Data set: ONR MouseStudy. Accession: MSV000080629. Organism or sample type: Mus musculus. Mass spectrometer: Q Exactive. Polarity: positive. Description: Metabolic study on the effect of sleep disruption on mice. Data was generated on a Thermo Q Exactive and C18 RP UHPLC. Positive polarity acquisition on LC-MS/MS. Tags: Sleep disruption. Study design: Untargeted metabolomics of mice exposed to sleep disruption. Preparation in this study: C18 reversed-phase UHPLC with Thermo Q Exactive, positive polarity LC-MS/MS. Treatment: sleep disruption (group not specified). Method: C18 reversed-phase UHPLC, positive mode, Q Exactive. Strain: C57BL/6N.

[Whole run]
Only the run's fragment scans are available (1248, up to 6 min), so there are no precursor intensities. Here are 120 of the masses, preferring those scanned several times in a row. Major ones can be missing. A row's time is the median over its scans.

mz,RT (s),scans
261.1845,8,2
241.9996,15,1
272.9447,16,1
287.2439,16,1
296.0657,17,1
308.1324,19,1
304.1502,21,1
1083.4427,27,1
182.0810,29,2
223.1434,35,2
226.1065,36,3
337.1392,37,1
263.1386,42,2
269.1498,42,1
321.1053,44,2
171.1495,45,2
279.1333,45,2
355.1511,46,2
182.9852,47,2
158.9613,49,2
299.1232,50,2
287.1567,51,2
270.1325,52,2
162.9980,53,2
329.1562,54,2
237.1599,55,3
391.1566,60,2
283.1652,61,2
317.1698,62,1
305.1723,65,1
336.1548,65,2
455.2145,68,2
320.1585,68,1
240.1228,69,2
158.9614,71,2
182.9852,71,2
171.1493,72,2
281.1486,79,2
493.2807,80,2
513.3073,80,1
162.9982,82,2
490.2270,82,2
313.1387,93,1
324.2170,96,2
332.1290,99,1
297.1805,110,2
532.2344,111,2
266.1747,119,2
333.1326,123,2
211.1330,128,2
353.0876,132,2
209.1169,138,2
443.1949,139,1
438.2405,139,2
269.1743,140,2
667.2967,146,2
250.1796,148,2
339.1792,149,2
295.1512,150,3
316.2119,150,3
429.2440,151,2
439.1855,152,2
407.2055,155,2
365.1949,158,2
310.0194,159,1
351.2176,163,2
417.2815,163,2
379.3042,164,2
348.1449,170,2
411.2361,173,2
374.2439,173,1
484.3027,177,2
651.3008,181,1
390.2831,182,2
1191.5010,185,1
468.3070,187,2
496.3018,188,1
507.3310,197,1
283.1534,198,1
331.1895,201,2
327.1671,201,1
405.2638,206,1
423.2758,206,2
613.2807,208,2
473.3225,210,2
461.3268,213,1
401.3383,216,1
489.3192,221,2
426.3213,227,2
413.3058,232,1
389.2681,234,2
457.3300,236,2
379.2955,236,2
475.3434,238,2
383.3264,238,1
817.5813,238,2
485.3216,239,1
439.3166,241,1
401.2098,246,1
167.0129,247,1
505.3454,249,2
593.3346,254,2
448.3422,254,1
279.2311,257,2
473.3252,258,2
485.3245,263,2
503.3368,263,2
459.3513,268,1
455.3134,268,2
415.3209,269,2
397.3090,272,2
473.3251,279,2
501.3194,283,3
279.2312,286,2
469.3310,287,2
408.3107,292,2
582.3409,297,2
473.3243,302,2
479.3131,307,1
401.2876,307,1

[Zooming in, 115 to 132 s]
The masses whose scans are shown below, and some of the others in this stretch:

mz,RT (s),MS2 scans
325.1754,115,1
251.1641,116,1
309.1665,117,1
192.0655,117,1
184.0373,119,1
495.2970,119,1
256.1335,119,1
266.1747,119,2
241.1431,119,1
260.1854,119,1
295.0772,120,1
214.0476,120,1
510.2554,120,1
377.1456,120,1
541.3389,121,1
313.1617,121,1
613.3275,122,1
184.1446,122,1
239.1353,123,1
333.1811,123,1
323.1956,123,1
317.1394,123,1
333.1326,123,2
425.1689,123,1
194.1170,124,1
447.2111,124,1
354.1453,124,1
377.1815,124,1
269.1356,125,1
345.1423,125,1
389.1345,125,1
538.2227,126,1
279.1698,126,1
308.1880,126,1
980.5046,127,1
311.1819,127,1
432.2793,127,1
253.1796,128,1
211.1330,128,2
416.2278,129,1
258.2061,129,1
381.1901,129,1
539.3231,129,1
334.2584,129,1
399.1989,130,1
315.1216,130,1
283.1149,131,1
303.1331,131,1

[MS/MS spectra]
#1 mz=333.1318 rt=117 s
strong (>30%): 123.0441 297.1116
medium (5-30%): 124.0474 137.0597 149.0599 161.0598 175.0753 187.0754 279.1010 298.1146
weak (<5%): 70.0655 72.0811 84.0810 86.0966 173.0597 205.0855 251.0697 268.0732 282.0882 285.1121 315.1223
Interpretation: Ion C18H21O6+, likely [M+H]+ of C18H20O6; structure open.
Assigned peaks: 297.1116 C18H17O4+ (loss of 2 H2O) | 285.1121 C17H17O4+ (loss of CH4O2) | 279.1010 C18H15O3+ (loss of 3 H2O) | 187.0754 C12H11O2+ (loss of C6H10O4) | 175.0753 C11H11O2+ (loss of C7H10O4) | 173.0597 C11H9O2+ (loss of C7H12O4) | 161.0598 C10H9O2+ (loss of C8H12O4) | 149.0599 C9H9O2+ (loss of C9H12O4) | 137.0597 C8H9O2+ (loss of C10H12O4) | 123.0441 C7H7O2+

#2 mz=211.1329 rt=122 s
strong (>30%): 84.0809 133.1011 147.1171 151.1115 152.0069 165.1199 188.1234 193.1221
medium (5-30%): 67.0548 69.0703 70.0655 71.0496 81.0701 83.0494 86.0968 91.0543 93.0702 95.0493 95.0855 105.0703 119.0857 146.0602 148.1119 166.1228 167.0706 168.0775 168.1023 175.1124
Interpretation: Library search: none. No confident formula. Mass differences fit H2O to 193.1221, 2 H2O to 175.1124, C2H4O2 to 151.1115, CH2O2 + H2O to 147.1171. Fragments with one fitting formula: 148.1119 C10H14N+, 147.1171 C11H15+, 133.1011 C10H13+, 119.0857 C9H11+, 105.0703 C8H9+, 95.0855 C7H11+, 93.0702 C7H9+, 91.0543 C7H7+, 86.0968 C5H12N+, 81.0701 C6H9+, 71.0496 C4H7O+, 69.0703 C5H9+, 67.0548 C5H7+.

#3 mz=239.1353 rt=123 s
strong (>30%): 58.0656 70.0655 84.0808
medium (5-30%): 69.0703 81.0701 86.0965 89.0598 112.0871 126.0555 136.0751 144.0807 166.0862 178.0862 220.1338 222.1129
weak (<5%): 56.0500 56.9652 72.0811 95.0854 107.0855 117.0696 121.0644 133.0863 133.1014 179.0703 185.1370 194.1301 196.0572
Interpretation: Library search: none. No confident formula. Fragments with one fitting formula: 89.0598 C4H9O2+, 86.0965 C5H12N+, 84.0808 C5H10N+, 81.0701 C6H9+, 70.0655 C4H8N+, 69.0703 C5H9+, 58.0656 C3H8N+.

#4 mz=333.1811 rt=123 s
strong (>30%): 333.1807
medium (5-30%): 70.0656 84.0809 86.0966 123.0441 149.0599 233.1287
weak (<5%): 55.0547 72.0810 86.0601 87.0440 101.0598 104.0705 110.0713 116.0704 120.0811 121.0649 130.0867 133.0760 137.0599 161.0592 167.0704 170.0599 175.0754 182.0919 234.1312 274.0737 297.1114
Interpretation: Ion C18H25N2O4+, likely [M+H]+ of C18H24N2O4; structure open. Class: Carboxylic acids and derivatives. A better scan would help confirm this.
Assigned peaks: 333.1807 C18H25N2O4+ precursor | 233.1287 C13H17N2O2+ (loss of C5H8O2) | 175.0754 C11H11O2+ (loss of C7H14N2O2) | 170.0599 C11H8NO+ (loss of C7H17NO3) | 167.0704 C9H11O3+ (loss of C9H14N2O) | 161.0592 C10H9O2+ (loss of C8H16N2O2) | 149.0599 C9H9O2+ (loss of C9H16N2O2) | 137.0599 C8H9O2+ (loss of C10H16N2O2) | 133.0760 C8H9N2+ | 130.0867 C6H12NO2+ | 123.0441 C7H7O2+ | 121.0649 C8H9O+ | 120.0811 C8H10N+ | 116.0704 C5H10NO2+ | 104.0705 C4H10NO2+ | 101.0598 C5H9O2+ | 87.0440 C4H7O2+ | 86.0966 C5H12N+ | 86.0601 C4H8NO+ | 84.0809 C5H10N+ | 72.0810 C4H10N+ | 70.0656 C4H8N+ | 55.0547 C4H7+

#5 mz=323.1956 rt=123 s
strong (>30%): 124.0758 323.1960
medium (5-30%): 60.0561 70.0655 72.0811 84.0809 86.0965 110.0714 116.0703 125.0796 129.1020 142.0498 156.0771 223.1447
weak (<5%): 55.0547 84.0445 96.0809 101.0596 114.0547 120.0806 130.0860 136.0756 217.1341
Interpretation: Best ion formula, uncertain: C17H27N2O4+.
Assigned peaks: 323.1960 C17H27N2O4+ precursor | 223.1447 C12H19N2O2+ (loss of C5H8O2) | 217.1341 C13H17N2O+ (loss of C4H10O3) | 142.0498 C6H8NO3+ (loss of C11H19NO) | 129.1020 C6H13N2O+ (loss of C11H14O3) | 124.0758 C7H10NO+ (loss of C10H17NO3) | 120.0806 C8H10N+ | 116.0703 C5H10NO2+ | 114.0547 C5H8NO2+ | 96.0809 C6H10N+ | 86.0965 C5H12N+ | 84.0809 C5H10N+ | 72.0811 C4H10N+ | 70.0655 C4H8N+ | 55.0547 C4H7+

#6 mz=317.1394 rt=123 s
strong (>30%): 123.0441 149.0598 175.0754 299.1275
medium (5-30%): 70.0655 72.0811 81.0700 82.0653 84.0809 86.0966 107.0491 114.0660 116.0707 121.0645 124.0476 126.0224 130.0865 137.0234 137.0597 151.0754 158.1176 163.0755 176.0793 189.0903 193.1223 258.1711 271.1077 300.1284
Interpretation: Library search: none. No confident formula. Fragments with one fitting formula: 116.0707 C5H10NO2+, 86.0966 C5H12N+, 84.0809 C5H10N+, 82.0653 C5H8N+, 81.0700 C6H9+, 72.0811 C4H10N+, 70.0655 C4H8N+.

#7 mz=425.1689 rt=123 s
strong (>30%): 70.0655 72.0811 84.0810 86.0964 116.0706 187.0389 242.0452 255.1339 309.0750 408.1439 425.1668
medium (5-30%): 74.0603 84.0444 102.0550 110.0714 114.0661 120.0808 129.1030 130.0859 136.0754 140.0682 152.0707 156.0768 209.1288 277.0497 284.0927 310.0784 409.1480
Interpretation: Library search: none. Tentative formulas, best first: C15H29N4O8S+ 0.29. Mass differences fit NH3 to 408.1439. Fragments with one fitting formula: 129.1030 C6H13N2O+, 120.0808 C8H10N+, 116.0706 C5H10NO2+, 102.0550 C4H8NO2+, 86.0964 C5H12N+, 84.0810 C5H10N+, 84.0444 C4H6NO+, 74.0603 C3H8NO+, 72.0811 C4H10N+, 70.0655 C4H8N+.

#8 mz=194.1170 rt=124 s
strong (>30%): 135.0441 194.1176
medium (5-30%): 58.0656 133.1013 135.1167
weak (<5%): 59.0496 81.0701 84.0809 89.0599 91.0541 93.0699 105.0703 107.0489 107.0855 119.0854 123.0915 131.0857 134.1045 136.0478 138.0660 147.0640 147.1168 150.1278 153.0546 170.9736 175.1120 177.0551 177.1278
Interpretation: Composition C11H16NO2+; not identified further.
Assigned peaks: 194.1176 C11H16NO2+ precursor | 150.1278 C10H16N+ (loss of CO2) | 135.1167 C10H15+ (loss of CHNO2) | 135.0441 C8H7O2+ (loss of C3H9N) | 133.1013 C10H13+ (loss of CH3NO2) | 131.0857 C10H11+ (loss of CH5NO2) | 119.0854 C9H11+ (loss of C2H5NO2) | 107.0855 C8H11+ (loss of C3H5NO2) | 107.0489 C7H7O+ (loss of C4H9NO) | 105.0703 C8H9+ (loss of C3H7NO2) | 93.0699 C7H9+ (loss of C4H7NO2) | 91.0541 C7H7+ (loss of C4H9NO2) | 84.0809 C5H10N+ (loss of C6H6O2) | 81.0701 C6H9+ (loss of C5H7NO2) | 59.0496 C3H7O+ (loss of C8H9NO) | 58.0656 C3H8N+ (loss of C8H8O2)

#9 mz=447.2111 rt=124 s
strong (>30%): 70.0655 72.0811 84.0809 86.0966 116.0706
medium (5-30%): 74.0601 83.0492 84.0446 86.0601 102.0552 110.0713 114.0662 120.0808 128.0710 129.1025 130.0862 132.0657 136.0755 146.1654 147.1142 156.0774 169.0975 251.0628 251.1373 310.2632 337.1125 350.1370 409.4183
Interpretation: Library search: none. No confident formula. Fragments with one fitting formula: 146.1654 C7H20N3+, 132.0657 C5H10NO3+, 120.0808 C8H10N+, 116.0706 C5H10NO2+, 102.0552 C4H8NO2+, 86.0966 C5H12N+, 86.0601 C4H8NO+, 84.0809 C5H10N+, 84.0446 C4H6NO+, 74.0601 C3H8NO+, 72.0811 C4H10N+, 70.0655 C4H8N+.

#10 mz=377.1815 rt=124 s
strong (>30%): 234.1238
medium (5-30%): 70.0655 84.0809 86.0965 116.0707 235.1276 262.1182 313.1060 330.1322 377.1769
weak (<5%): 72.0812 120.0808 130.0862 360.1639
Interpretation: [M+H]+ of C18H24N4O5; a weak lead is Asn-Phe-Pro, NC(=O)CC(N)C(=O)NC(Cc1ccccc1)C(=O)N1CCCC1C(=O)O or something close to it.
Assigned peaks: 262.1182 C13H16N3O3+ (loss of C5H9NO2) | 234.1238 C12H16N3O2+ (loss of C6H9NO3) | 116.0707 C5H10NO2+ | 86.0965 C5H12N+ | 84.0809 C5H10N+ | 72.0812 C4H10N+ | 70.0655 C4H8N+
Structure candidates for C18H24N4O5 [M+H]+, most likely first: Asn-Phe-Pro, NC(=O)CC(N)C(=O)NC(Cc1ccccc1)C(=O)N1CCCC1C(=O)O: 41% | Phe-Asn-Pro, NC(=O)CC(NC(=O)C(N)Cc1ccccc1)C(=O)N1CCCC1C(=O)O: 11% | NCC(=O)NCC(=O)NC(Cc1ccccc1)C(=O)N1CCCC1C(=O)O: 7% | none of these: 41%

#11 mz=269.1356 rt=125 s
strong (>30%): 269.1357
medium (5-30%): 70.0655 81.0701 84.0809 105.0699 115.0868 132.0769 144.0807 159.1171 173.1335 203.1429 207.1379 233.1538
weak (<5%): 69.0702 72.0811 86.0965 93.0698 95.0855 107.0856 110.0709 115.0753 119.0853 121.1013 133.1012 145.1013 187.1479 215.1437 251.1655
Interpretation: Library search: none. No confident formula. Fragments with one fitting formula: 159.1171 C12H15+, 145.1013 C11H13+, 144.0807 C10H10N+, 133.1012 C10H13+, 119.0853 C9H11+, 115.0868 C5H11N2O+, 107.0856 C8H11+, 105.0699 C8H9+, 95.0855 C7H11+, 93.0698 C7H9+, 86.0965 C5H12N+, 84.0809 C5H10N+, 81.0701 C6H9+, 72.0811 C4H10N+, 70.0655 C4H8N+, 69.0702 C5H9+.

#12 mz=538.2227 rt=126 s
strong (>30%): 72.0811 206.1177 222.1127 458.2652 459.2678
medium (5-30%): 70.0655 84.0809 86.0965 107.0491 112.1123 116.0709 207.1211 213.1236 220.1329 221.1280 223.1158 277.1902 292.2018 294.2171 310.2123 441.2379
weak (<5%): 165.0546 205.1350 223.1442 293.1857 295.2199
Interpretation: Ion C25H36N3O8S+, likely [M+H]+ of C25H35N3O8S; structure open.
Assigned peaks: 458.2652 C25H36N3O5+ (loss of SO3) | 441.2379 C25H33N2O5+ (loss of H3NO3S) | 310.2123 C16H28N3O3+ | 294.2171 C16H28N3O2+ | 293.1857 C16H25N2O3+ | 292.2018 C16H26N3O2+ | 277.1902 C16H25N2O2+ | 223.1442 C12H19N2O2+ | 222.1127 C12H16NO3+ | 221.1280 C12H17N2O2+ | 220.1329 C13H18NO2+ | 213.1236 C10H17N2O3+ | 206.1177 C12H16NO2+ | 205.1350 C12H17N2O+ | 165.0546 C9H9O3+ | 116.0709 C5H10NO2+ | 112.1123 C7H14N+ | 107.0491 C7H7O+ | 86.0965 C5H12N+ | 84.0809 C5H10N+ | 72.0811 C4H10N+ | 70.0655 C4H8N+

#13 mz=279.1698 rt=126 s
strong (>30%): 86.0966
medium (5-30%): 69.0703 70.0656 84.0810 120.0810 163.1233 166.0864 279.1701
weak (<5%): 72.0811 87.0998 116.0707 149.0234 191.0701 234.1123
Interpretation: Ion C15H23N2O3+, likely [M+H]+ of C15H22N2O3; structure open. Class: Carboxylic acids and derivatives.
Assigned peaks: 279.1701 C15H23N2O3+ precursor | 166.0864 C9H12NO2+ (loss of C6H11NO) | 163.1233 C10H15N2+ (loss of C5H8O3) | 120.0810 C8H10N+ (loss of C7H13NO3) | 86.0966 C5H12N+ (loss of C10H11NO3) | 84.0810 C5H10N+ (loss of C10H13NO3) | 70.0656 C4H8N+ | 69.0703 C5H9+
Structure candidates for C15H22N2O3 [M+H]+, most likely first: H-Ile-Phe, CCC(C)C(N)C(=O)NC(Cc1ccccc1)C(=O)O: 21% | H-Leu-Phe-OH, CC(C)CC(N)C(=O)NC(Cc1ccccc1)C(=O)O: 14% | none of these: 65%

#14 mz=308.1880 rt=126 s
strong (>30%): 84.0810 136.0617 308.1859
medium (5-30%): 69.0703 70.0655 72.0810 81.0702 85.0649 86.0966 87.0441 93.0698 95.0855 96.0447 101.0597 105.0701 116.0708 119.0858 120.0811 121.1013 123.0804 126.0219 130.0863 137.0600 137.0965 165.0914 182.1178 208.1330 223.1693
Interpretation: Best ion formula, uncertain: C17H26NO4+.
Assigned peaks: 308.1859 C17H26NO4+ precursor | 223.1693 C14H23O2+ (loss of C3H3NO2) | 208.1330 C12H18NO2+ (loss of C5H8O2) | 182.1178 C10H16NO2+ (loss of C7H10O2) | 165.0914 C10H13O2+ (loss of C7H13NO2) | 137.0965 C9H13O+ (loss of C8H13NO3) | 137.0600 C8H9O2+ (loss of C9H17NO2) | 130.0863 C6H12NO2+ (loss of C11H14O2) | 123.0804 C8H11O+ (loss of C9H15NO3) | 120.0811 C8H10N+ (loss of C9H16O4) | 119.0858 C9H11+ (loss of C8H15NO4) | 116.0708 C5H10NO2+ (loss of C12H16O2) | 105.0701 C8H9+ | 101.0597 C5H9O2+ | 96.0447 C5H6NO+ | 95.0855 C7H11+ | 93.0698 C7H9+ | 87.0441 C4H7O2+ | 86.0966 C5H12N+ | 85.0649 C5H9O+ | 84.0810 C5H10N+ | 81.0702 C6H9+ | 72.0810 C4H10N+ | 70.0655 C4H8N+ | 69.0703 C5H9+

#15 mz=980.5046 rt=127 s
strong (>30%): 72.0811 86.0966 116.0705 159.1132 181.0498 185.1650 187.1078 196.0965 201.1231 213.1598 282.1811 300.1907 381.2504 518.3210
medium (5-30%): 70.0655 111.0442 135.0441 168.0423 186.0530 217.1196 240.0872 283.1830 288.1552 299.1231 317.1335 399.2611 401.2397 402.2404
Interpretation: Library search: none. No confident formula. Fragments with one fitting formula: 116.0705 C5H10NO2+, 86.0966 C5H12N+, 72.0811 C4H10N+, 70.0655 C4H8N+.

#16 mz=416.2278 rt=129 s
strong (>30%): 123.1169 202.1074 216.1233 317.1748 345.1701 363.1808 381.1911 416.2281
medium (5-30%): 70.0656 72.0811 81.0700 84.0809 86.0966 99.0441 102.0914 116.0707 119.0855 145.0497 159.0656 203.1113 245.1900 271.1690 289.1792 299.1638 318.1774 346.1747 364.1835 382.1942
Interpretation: Composition C20H34NO8+; not identified further.
Assigned peaks: 416.2281 C20H34NO8+ precursor | 381.1911 C20H29O7+ (loss of H2O + NH3) | 363.1808 C20H27O6+ (loss of 2 H2O + NH3) | 345.1701 C20H25O5+ | 317.1748 C19H25O4+ | 299.1638 C19H23O3+ | 289.1792 C18H25O3+ | 271.1690 C18H23O2+ | 245.1900 C17H25O+ (loss of C3H9NO7) | 216.1233 C10H18NO4+ | 202.1074 C9H16NO4+ | 159.0656 C7H11O4+ | 145.0497 C6H9O4+ | 123.1169 C9H15+ | 119.0855 C9H11+ | 99.0441 C5H7O2+ | 81.0700 C6H9+

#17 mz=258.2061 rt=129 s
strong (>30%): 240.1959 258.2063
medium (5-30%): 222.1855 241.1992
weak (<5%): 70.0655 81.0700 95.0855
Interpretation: Ion C14H28NO3+, likely [M+H]+ of C14H27NO3; structure open.
Assigned peaks: 258.2063 C14H28NO3+ precursor | 240.1959 C14H26NO2+ (loss of H2O) | 222.1855 C14H24NO+ (loss of 2 H2O) | 70.0655 C4H8N+ (loss of C10H20O3)
Structure candidates for C14H27NO3 [M+H]+, most likely first: CC1NC(CCCCCCCC(=O)O)CCC1O: 21% | none of these: 79%

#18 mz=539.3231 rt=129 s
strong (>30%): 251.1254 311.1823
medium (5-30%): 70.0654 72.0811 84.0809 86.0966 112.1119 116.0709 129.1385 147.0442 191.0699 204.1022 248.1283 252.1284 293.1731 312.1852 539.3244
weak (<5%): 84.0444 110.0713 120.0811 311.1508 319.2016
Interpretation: Ion C30H43N4O5+, likely [M+H]+ of C30H42N4O5; structure open. A better scan would help confirm this.
Assigned peaks: 539.3244 C30H43N4O5+ precursor | 319.2016 C18H27N2O3+ | 311.1823 C15H25N3O4+• | 251.1254 C12H17N3O3+• | 248.1283 C14H18NO3+ | 204.1022 C12H14NO2+ | 191.0699 C11H11O3+ | 147.0442 C9H7O2+ | 129.1385 C7H17N2+ | 116.0709 C5H10NO2+ | 112.1119 C7H14N+ | 86.0966 C5H12N+ | 84.0809 C5H10N+ | 84.0444 C4H6NO+ | 72.0811 C4H10N+ | 70.0654 C4H8N+

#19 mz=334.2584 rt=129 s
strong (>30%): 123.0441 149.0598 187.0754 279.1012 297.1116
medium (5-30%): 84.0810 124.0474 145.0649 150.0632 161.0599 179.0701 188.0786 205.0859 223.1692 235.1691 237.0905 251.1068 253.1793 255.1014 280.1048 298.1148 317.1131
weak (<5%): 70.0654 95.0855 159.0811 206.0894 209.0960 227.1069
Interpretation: Best ion formula, uncertain: C17H36NO5+. Much of the strong signal is not assigned to this ion.

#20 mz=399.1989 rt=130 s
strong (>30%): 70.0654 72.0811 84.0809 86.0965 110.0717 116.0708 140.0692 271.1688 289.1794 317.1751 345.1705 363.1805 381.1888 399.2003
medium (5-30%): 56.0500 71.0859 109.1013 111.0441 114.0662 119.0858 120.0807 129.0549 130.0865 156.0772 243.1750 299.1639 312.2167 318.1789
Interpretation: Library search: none. No confident formula. Mass differences fit H2O to 381.1888. Fragments with one fitting formula: 120.0807 C8H10N+, 119.0858 C9H11+, 116.0708 C5H10NO2+, 109.1013 C8H13+, 86.0965 C5H12N+, 84.0809 C5H10N+, 72.0811 C4H10N+, 71.0859 C5H11+, 70.0654 C4H8N+, 56.0500 C3H6N+.

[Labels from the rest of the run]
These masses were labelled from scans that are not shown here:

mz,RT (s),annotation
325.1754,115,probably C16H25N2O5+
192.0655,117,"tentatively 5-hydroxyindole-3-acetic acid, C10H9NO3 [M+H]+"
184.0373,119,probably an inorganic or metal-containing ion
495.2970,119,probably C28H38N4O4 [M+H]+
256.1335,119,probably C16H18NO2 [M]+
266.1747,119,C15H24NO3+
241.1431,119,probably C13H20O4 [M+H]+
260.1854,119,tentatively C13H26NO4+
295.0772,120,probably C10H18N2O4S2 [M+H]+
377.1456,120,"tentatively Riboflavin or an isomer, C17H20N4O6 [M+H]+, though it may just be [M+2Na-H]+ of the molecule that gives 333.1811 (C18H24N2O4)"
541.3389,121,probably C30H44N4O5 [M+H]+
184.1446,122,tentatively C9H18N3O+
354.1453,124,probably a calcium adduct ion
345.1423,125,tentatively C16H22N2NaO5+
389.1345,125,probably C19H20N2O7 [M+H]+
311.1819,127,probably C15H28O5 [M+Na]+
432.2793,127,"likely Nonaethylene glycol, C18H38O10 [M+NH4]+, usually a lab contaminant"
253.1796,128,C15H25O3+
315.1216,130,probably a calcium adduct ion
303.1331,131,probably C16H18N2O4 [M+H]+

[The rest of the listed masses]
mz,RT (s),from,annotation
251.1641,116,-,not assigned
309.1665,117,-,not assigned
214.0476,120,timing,probably [M+Na]+ of the molecule that gives 192.0655 (tentatively 5-hydroxyindole-3-acetic acid)
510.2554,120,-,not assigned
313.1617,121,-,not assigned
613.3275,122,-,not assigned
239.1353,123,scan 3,not assigned
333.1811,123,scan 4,probably C18H24N2O4 [M+H]+
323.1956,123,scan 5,tentatively C17H27N2O4+
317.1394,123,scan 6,not assigned
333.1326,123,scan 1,probably C18H20O6 [M+H]+
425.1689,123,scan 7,not assigned
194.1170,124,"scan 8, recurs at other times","C11H16NO2+ (perhaps background, or a peak's tail)"
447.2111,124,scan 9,not assigned
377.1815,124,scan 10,"tentatively Asn-Phe-Pro or an isomer, C18H24N4O5 [M+H]+"
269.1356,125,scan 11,not assigned
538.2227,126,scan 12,probably C25H35N3O8S [M+H]+
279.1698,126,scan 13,probably C15H22N2O3 [M+H]+
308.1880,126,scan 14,tentatively C17H26NO4+
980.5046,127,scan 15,not assigned
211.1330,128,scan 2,not assigned
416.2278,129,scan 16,C20H34NO8+
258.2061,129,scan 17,probably C14H27NO3 [M+H]+
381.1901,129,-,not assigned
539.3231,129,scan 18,probably C30H42N4O5 [M+H]+
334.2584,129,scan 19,tentatively C17H36NO5+ (the spectrum may be mixed)
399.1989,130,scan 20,not assigned
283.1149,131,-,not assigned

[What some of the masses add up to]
- At 117 s, 2 masses probably come from one molecule, tentatively 5-hydroxyindole-3-acetic acid (C10H9NO3): 192.0655 [M+H]+ and 214.0476 [M+Na]+.